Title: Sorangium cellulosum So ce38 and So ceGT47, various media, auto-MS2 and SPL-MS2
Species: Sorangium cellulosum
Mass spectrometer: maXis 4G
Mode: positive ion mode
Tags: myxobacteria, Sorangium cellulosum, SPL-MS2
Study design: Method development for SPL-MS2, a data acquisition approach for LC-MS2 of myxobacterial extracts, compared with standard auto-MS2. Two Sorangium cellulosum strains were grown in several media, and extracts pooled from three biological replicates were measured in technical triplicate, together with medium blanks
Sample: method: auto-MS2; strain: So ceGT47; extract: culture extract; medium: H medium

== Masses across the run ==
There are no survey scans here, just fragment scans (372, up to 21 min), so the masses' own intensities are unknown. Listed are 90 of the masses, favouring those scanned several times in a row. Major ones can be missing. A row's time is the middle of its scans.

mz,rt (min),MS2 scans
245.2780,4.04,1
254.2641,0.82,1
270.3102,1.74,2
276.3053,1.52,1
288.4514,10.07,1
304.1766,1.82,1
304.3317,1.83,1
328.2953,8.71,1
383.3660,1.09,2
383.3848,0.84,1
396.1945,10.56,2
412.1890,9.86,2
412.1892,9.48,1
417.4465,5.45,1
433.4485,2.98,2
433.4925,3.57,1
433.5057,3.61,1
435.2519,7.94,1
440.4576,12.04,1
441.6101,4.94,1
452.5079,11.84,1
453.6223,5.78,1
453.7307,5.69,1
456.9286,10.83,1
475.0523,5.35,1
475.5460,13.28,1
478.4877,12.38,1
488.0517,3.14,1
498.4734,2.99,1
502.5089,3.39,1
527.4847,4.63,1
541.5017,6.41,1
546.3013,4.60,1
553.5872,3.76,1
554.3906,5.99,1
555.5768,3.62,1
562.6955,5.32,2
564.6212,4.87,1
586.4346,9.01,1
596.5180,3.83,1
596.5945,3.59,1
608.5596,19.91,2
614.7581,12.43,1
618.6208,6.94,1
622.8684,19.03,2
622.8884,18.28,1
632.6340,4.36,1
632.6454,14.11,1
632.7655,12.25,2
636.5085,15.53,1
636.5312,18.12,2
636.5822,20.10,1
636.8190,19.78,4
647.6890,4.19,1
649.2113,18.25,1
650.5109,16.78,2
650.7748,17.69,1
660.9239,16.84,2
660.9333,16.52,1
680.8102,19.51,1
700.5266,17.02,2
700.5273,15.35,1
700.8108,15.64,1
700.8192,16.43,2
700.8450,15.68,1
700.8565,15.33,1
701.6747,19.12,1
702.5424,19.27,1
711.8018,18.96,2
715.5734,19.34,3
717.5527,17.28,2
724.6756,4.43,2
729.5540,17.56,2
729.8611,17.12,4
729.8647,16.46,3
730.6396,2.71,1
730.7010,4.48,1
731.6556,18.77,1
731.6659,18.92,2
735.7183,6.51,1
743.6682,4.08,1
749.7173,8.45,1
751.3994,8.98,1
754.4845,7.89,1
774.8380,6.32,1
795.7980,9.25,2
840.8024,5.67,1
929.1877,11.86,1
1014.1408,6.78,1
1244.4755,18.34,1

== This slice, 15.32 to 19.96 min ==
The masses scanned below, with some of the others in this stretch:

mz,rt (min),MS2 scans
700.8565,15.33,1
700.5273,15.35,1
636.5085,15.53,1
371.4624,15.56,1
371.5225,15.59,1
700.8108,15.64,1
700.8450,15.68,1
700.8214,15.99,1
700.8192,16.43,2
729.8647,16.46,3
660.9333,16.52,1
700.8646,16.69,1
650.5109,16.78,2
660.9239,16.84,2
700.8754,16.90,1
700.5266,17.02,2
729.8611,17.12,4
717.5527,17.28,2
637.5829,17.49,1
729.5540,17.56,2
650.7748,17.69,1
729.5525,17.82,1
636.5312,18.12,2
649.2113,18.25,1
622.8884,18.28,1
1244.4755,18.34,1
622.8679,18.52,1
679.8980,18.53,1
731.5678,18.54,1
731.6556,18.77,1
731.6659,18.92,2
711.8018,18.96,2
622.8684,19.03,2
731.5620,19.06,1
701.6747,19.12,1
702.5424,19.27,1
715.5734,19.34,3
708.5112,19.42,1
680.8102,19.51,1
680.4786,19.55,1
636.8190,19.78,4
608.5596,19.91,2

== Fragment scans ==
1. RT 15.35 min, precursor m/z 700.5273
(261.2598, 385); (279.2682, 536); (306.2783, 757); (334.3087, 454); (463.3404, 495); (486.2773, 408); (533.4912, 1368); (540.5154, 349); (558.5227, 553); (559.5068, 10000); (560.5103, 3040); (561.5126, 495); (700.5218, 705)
Ion formula C39H75NO7P+; adduct and structure open. Confidence 0.98.
Fragment ions:
- 700.5218 precursor
- 559.5068 C37H67O3+
- 558.5227 C37H68NO2+
- 533.4912 C35H65O3+
- 334.3087 C22H40NO+
- 306.2783 C20H36NO+
- 279.2682 C19H35O+

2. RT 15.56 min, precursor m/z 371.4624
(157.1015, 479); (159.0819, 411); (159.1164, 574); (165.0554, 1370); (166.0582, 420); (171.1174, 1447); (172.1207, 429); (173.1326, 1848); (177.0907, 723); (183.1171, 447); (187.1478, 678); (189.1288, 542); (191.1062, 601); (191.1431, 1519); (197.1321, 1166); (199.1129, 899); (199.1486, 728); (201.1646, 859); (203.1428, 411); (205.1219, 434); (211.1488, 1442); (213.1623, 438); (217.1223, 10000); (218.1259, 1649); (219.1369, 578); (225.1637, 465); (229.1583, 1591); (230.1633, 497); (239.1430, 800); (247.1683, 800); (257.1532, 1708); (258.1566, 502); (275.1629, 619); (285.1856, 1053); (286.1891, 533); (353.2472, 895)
By mass alone: 171.1174 C13H15+, 159.1164 C12H15+. Formula: undetermined. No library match.

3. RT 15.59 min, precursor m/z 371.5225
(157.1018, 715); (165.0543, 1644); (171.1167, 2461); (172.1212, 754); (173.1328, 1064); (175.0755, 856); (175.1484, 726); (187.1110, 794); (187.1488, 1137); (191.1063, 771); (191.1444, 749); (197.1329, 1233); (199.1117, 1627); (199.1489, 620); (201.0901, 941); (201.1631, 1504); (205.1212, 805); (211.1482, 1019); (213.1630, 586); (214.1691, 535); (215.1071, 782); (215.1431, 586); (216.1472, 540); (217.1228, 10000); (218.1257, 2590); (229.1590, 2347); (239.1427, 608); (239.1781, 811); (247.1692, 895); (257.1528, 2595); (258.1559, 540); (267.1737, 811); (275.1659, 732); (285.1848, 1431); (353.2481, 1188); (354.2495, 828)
By mass alone: 171.1167 C13H15+, 157.1018 C12H13+. Formula: undetermined. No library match.

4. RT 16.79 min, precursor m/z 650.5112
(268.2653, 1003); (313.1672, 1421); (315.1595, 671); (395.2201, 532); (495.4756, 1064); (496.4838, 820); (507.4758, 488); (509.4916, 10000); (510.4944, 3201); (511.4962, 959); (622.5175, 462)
Ion C35H73NO7P+, likely [M+H]+ of C35H72NO7P; structure open. Confidence 0.97.
Fragment ions:
- 622.5175 C34H73NO6P+ (CO lost)
- 509.4916 C33H65O3+
- 507.4758 C33H63O3+
- 495.4756 C32H63O3+
- 395.2201 C18H36O7P+
- 268.2653 C17H34NO+

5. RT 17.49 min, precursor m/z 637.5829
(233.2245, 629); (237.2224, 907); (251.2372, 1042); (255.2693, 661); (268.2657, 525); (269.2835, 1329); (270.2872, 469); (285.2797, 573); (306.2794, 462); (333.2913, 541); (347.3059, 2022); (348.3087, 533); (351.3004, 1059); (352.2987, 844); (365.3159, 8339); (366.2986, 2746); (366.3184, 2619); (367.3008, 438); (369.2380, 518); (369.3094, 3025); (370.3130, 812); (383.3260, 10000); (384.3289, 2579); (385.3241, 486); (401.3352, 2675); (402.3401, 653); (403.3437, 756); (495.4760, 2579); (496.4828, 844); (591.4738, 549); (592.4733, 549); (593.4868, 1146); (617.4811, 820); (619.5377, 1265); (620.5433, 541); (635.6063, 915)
Tentative formulas, best first: C39H77N2O4+, score 0.30. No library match.

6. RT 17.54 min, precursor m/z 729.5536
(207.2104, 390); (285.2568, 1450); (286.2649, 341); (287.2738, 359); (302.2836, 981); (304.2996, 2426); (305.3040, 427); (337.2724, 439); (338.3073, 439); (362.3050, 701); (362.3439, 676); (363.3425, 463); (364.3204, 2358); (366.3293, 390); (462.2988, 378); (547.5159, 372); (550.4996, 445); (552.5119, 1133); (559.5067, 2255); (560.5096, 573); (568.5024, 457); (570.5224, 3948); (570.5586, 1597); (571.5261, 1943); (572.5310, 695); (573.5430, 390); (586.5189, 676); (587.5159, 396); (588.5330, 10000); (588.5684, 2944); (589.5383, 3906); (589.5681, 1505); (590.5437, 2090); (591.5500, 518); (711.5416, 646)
Tentatively the lipid PE-Cer 38:3;O3 (C40H77N2O7P, [M+H]+). Confidence 0.83.
Fragment ions:
- 711.5416 C40H76N2O6P+ (H2O lost)
- 588.5684 C39H74NO2+
- 588.5330 C38H70NO3+
- 586.5189 C38H68NO3+
- 570.5586 C39H72NO+
- 570.5224 C38H68NO2+
- 552.5119 C38H66NO+
- 364.3204 C23H42NO2+
- 362.3439 C24H44NO+
- 362.3050 C23H40NO2+
- 338.3073 C21H40NO2+
- 337.2724 C21H37O3+
- 304.2996 C21H38N+
- 302.2836 C21H36N+
- 285.2568 C21H33+

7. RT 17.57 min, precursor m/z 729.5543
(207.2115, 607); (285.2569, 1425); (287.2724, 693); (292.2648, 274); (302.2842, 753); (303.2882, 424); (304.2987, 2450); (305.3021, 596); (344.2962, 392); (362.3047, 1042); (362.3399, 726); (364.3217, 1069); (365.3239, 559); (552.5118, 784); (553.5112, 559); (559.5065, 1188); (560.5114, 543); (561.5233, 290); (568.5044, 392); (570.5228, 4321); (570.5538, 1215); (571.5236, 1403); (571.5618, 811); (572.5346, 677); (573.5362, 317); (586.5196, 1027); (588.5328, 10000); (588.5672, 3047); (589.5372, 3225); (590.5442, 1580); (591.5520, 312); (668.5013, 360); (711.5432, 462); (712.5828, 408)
Tentatively the lipid PE-Cer 38:3;O3 (C40H77N2O7P, [M+H]+). Confidence 0.83.
Fragment ions:
- 711.5432 C40H76N2O6P+ (H2O lost)
- 588.5328 C38H70NO3+
- 586.5196 C38H68NO3+
- 570.5228 C38H68NO2+
- 552.5118 C38H66NO+
- 364.3217 C23H42NO2+
- 362.3399 C24H44NO+
- 362.3047 C23H40NO2+
- 304.2987 C21H38N+
- 303.2882 C18H39O3+
- 302.2842 C21H36N+
- 287.2724 C21H35+
- 285.2569 C21H33+
- 207.2115 C15H27+

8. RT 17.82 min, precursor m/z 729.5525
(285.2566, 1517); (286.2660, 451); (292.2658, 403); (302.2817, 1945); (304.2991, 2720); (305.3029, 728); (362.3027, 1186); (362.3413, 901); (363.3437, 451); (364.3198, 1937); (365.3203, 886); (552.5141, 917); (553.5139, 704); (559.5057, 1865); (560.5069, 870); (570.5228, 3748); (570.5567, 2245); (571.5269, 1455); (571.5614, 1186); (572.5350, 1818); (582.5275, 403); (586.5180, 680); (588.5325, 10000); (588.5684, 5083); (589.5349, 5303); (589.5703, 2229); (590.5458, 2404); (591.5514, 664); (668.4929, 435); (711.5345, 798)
Tentatively the lipid PE-Cer 38:3;O3 (C40H77N2O7P, [M+H]+). Confidence 0.83.
Fragment ions:
- 588.5684 C39H74NO2+
- 588.5325 C38H70NO3+
- 586.5180 C38H68NO3+
- 582.5275 C39H68NO2+
- 570.5228 C38H68NO2+
- 552.5141 C38H66NO+
- 364.3198 C23H42NO2+
- 362.3413 C24H44NO+
- 304.2991 C21H38N+
- 285.2566 C21H33+

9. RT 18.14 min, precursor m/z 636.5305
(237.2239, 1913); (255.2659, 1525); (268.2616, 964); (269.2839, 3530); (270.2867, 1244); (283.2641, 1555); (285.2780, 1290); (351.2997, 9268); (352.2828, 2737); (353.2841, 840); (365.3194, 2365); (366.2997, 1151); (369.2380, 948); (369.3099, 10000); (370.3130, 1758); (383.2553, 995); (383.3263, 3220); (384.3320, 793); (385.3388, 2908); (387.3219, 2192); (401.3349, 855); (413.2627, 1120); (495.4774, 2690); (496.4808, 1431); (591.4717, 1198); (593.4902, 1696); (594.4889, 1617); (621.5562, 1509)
Mass differences fit C3H6 to 594.4889, C2H7N to 591.4717. Formula: undetermined. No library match.

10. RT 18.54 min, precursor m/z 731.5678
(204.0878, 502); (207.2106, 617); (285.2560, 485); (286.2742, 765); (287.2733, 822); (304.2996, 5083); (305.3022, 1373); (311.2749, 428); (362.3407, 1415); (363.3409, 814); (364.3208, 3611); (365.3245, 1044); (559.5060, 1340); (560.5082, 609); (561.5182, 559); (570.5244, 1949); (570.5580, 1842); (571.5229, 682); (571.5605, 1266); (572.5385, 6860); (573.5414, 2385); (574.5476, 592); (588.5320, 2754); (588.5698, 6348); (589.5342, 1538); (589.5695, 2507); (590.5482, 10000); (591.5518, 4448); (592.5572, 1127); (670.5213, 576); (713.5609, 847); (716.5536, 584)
Tentatively the lipid PE-Cer 38:2;O3 (C40H79N2O7P, [M+H]+). Confidence 0.53.
Fragment ions:
- 713.5609 C40H78N2O6P+ (H2O lost)
- 670.5213 C38H73NO6P+ (C2H7NO lost)
- 590.5482 C38H72NO3+
- 588.5698 C39H74NO2+
- 572.5385 C38H70NO2+
- 570.5244 C38H68NO2+
- 364.3208 C23H42NO2+
- 362.3407 C24H44NO+
- 311.2749 C23H35+
- 304.2996 C21H38N+
- 287.2733 C21H35+
- 286.2742 C17H36NO2+
- 285.2560 C21H33+
- 207.2106 C15H27+

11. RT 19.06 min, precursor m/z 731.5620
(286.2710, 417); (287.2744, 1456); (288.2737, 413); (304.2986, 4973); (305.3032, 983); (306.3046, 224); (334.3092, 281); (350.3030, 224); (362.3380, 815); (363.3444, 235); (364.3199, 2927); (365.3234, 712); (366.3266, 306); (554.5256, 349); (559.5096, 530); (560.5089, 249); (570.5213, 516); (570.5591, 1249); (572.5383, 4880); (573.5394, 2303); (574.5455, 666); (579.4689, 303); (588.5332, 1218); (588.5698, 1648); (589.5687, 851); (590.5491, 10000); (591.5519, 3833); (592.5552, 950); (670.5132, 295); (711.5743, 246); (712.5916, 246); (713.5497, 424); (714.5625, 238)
Tentatively the lipid PE-Cer 38:2;O3 (C40H79N2O7P, [M+H]+). Confidence 0.53.
Fragment ions:
- 590.5491 C38H72NO3+
- 588.5698 C39H74NO2+
- 588.5332 C38H70NO3+
- 572.5383 C38H70NO2+
- 570.5591 C39H72NO+
- 559.5096 C37H67O3+
- 364.3199 C23H42NO2+
- 304.2986 C21H38N+
- 287.2744 C21H35+

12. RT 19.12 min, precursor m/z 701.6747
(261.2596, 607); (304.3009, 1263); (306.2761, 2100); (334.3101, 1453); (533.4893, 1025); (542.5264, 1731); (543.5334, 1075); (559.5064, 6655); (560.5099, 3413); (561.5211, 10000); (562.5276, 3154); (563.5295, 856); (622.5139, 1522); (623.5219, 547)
Tentative formulas, best first: C42H89N2O5+, score 0.19. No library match.

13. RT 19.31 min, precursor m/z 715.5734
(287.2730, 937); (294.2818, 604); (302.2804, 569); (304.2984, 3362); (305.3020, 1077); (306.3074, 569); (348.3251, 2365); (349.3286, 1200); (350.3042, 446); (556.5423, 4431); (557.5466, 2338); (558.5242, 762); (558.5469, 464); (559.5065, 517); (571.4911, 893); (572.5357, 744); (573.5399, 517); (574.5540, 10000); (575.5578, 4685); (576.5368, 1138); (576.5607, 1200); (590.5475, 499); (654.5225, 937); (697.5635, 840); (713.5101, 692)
Tentatively the lipid PE-Cer 38:2;O2 (C40H79N2O6P, [M+H]+). Confidence 0.52.
Fragment ions:
- 697.5635 C40H78N2O5P+ (H2O lost)
- 654.5225 C38H73NO5P+ (C2H7NO lost)
- 590.5475 C38H72NO3+
- 576.5368 C37H70NO3+
- 574.5540 C38H72NO2+
- 558.5242 C37H68NO2+
- 350.3042 C22H40NO2+
- 348.3251 C23H42NO+
- 304.2984 C21H38N+
- 287.2730 C21H35+

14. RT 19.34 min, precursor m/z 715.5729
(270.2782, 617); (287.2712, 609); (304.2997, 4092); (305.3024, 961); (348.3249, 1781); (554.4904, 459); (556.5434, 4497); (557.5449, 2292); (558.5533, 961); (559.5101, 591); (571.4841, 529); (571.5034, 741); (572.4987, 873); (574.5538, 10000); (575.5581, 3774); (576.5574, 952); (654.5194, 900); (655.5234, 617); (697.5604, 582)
Tentatively the lipid PE-Cer 38:2;O2 (C40H79N2O6P, [M+H]+). Confidence 0.52.
Fragment ions:
- 697.5604 C40H78N2O5P+ (H2O lost)
- 654.5194 C38H73NO5P+ (C2H7NO lost)
- 574.5538 C38H72NO2+
- 571.4841 C34H68O4P+
- 559.5101 C37H67O3+
- 556.5434 C38H70NO+
- 348.3249 C23H42NO+
- 304.2997 C21H38N+
- 270.2782 C17H36NO+

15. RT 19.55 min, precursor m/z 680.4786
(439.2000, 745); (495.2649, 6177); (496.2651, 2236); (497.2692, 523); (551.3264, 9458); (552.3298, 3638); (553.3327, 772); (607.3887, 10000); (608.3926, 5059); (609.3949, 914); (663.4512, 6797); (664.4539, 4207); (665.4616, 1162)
[M+NH4]+ of C42H63O4P, probably Tris(2,4-di-tert-butylphenyl)phosphate, CC(C)(C)c1ccc(OP(=O)(Oc2ccc(C(C)(C)C)cc2C(C)(C)C)Oc2ccc(C(C)(C)C)cc2C(C)(C)C)c(C(C)(C)C)c1. Confidence 0.74. Likely class: Organic phosphoric acids and derivatives.
Possible structures for C42H63O4P [M+NH4]+ (probability):
- Tris(2,4-di-tert-butylphenyl)phosphate, CC(C)(C)c1ccc(OP(=O)(Oc2ccc(C(C)(C)C)cc2C(C)(C)C)Oc2ccc(C(C)(C)C)cc2C(C)(C)C)c(C(C)(C)C)c1, p=0.74
- not listed, p=0.26
Fragment ions:
- 663.4512 C42H64O4P+ (NH3 lost)
- 607.3887 C38H56O4P+ (C4H11N lost)
- 551.3264 C34H48O4P+
- 495.2649 C30H40O4P+
- 439.2000 C26H32O4P+

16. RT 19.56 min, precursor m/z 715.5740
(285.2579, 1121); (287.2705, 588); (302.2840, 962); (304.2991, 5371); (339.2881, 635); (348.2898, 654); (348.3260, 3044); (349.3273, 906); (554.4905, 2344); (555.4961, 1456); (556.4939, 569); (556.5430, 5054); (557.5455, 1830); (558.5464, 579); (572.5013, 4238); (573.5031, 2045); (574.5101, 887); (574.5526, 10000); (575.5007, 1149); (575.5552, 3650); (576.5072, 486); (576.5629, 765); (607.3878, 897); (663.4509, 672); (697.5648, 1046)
Tentatively the lipid PE-Cer 38:2;O2 (C40H79N2O6P, [M+H]+). Confidence 0.51.
Fragment ions:
- 697.5648 C40H78N2O5P+ (H2O lost)
- 574.5526 C38H72NO2+
- 572.5013 C37H66NO3+
- 556.5430 C38H70NO+
- 348.3260 C23H42NO+
- 348.2898 C22H38NO2+
- 339.2881 C21H39O3+
- 304.2991 C21H38N+
- 302.2840 C21H36N+
- 287.2705 C16H35N2O2+
- 285.2579 C21H33+

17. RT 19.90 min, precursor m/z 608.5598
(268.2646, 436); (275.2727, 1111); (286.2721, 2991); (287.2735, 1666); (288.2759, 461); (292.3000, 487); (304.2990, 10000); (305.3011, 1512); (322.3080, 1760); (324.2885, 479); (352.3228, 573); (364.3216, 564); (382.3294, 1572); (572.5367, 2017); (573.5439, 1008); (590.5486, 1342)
Likely the lipid Cer 38:2;O3 (C38H73NO4, [M+H]+). Confidence 0.89.
Fragment ions:
- 590.5486 C38H72NO3+ (H2O lost)
- 573.5439 C38H71NO2+•
- 572.5367 C38H70NO2+ (2 H2O lost)
- 382.3294 C23H44NO3+
- 364.3216 C23H42NO2+
- 352.3228 C22H42NO2+
- 324.2885 C20H38NO2+
- 322.3080 C21H40NO+
- 304.2990 C21H38N+
- 292.3000 C20H38N+
- 287.2735 C21H35+
- 286.2721 C17H36NO2+
- 275.2727 C20H35+
- 268.2646 C17H34NO+

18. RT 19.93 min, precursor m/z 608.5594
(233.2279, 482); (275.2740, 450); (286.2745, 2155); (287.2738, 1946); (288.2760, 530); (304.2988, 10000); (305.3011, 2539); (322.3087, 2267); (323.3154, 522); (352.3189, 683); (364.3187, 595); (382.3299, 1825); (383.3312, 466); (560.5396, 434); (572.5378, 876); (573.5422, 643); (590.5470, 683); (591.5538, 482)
Likely the lipid Cer 38:2;O3 (C38H73NO4, [M+H]+). Confidence 0.89.
Fragment ions:
- 590.5470 C38H72NO3+ (H2O lost)
- 572.5378 C38H70NO2+ (2 H2O lost)
- 560.5396 C37H70NO2+ (CH4O2 lost)
- 382.3299 C23H44NO3+
- 364.3187 C23H42NO2+
- 352.3189 C22H42NO2+
- 322.3087 C21H40NO+
- 304.2988 C21H38N+
- 287.2738 C21H35+
- 286.2745 C17H36NO2+
- 275.2740 C20H35+
- 233.2279 C17H29+

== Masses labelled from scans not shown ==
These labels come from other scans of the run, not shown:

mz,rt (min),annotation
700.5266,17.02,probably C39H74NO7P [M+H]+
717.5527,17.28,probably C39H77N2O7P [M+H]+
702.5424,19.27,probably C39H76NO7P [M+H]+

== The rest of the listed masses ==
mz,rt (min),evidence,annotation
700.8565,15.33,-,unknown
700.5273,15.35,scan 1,C39H75NO7P+
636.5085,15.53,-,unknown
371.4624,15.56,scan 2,unknown
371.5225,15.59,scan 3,unknown
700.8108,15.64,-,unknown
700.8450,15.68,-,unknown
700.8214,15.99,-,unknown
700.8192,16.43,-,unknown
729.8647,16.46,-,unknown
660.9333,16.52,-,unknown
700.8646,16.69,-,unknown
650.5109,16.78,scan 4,probably C35H72NO7P [M+H]+
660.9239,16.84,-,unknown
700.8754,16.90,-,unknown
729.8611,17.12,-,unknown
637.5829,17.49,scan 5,unknown
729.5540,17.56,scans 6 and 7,"tentatively PE-Cer 38:3;O3, C40H77N2O7P [M+H]+"
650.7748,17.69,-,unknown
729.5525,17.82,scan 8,"tentatively PE-Cer 38:3;O3, C40H77N2O7P [M+H]+"
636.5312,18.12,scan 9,unknown
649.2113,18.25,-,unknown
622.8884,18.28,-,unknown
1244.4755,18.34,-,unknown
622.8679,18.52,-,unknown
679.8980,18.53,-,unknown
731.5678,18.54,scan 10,"tentatively PE-Cer 38:2;O3, C40H79N2O7P [M+H]+"
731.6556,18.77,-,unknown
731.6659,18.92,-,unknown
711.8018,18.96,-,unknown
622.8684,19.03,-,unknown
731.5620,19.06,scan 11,"tentatively PE-Cer 38:2;O3, C40H79N2O7P [M+H]+"
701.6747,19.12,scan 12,unknown
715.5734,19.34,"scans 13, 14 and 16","tentatively PE-Cer 38:2;O2, C40H79N2O6P [M+H]+"
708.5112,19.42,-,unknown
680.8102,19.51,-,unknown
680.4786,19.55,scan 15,"likely Tris(2,4-di-tert-butylphenyl)phosphate, C42H63O4P [M+NH4]+, usually a lab contaminant"
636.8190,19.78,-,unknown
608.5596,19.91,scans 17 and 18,"likely Cer 38:2;O3, C38H73NO4 [M+H]+"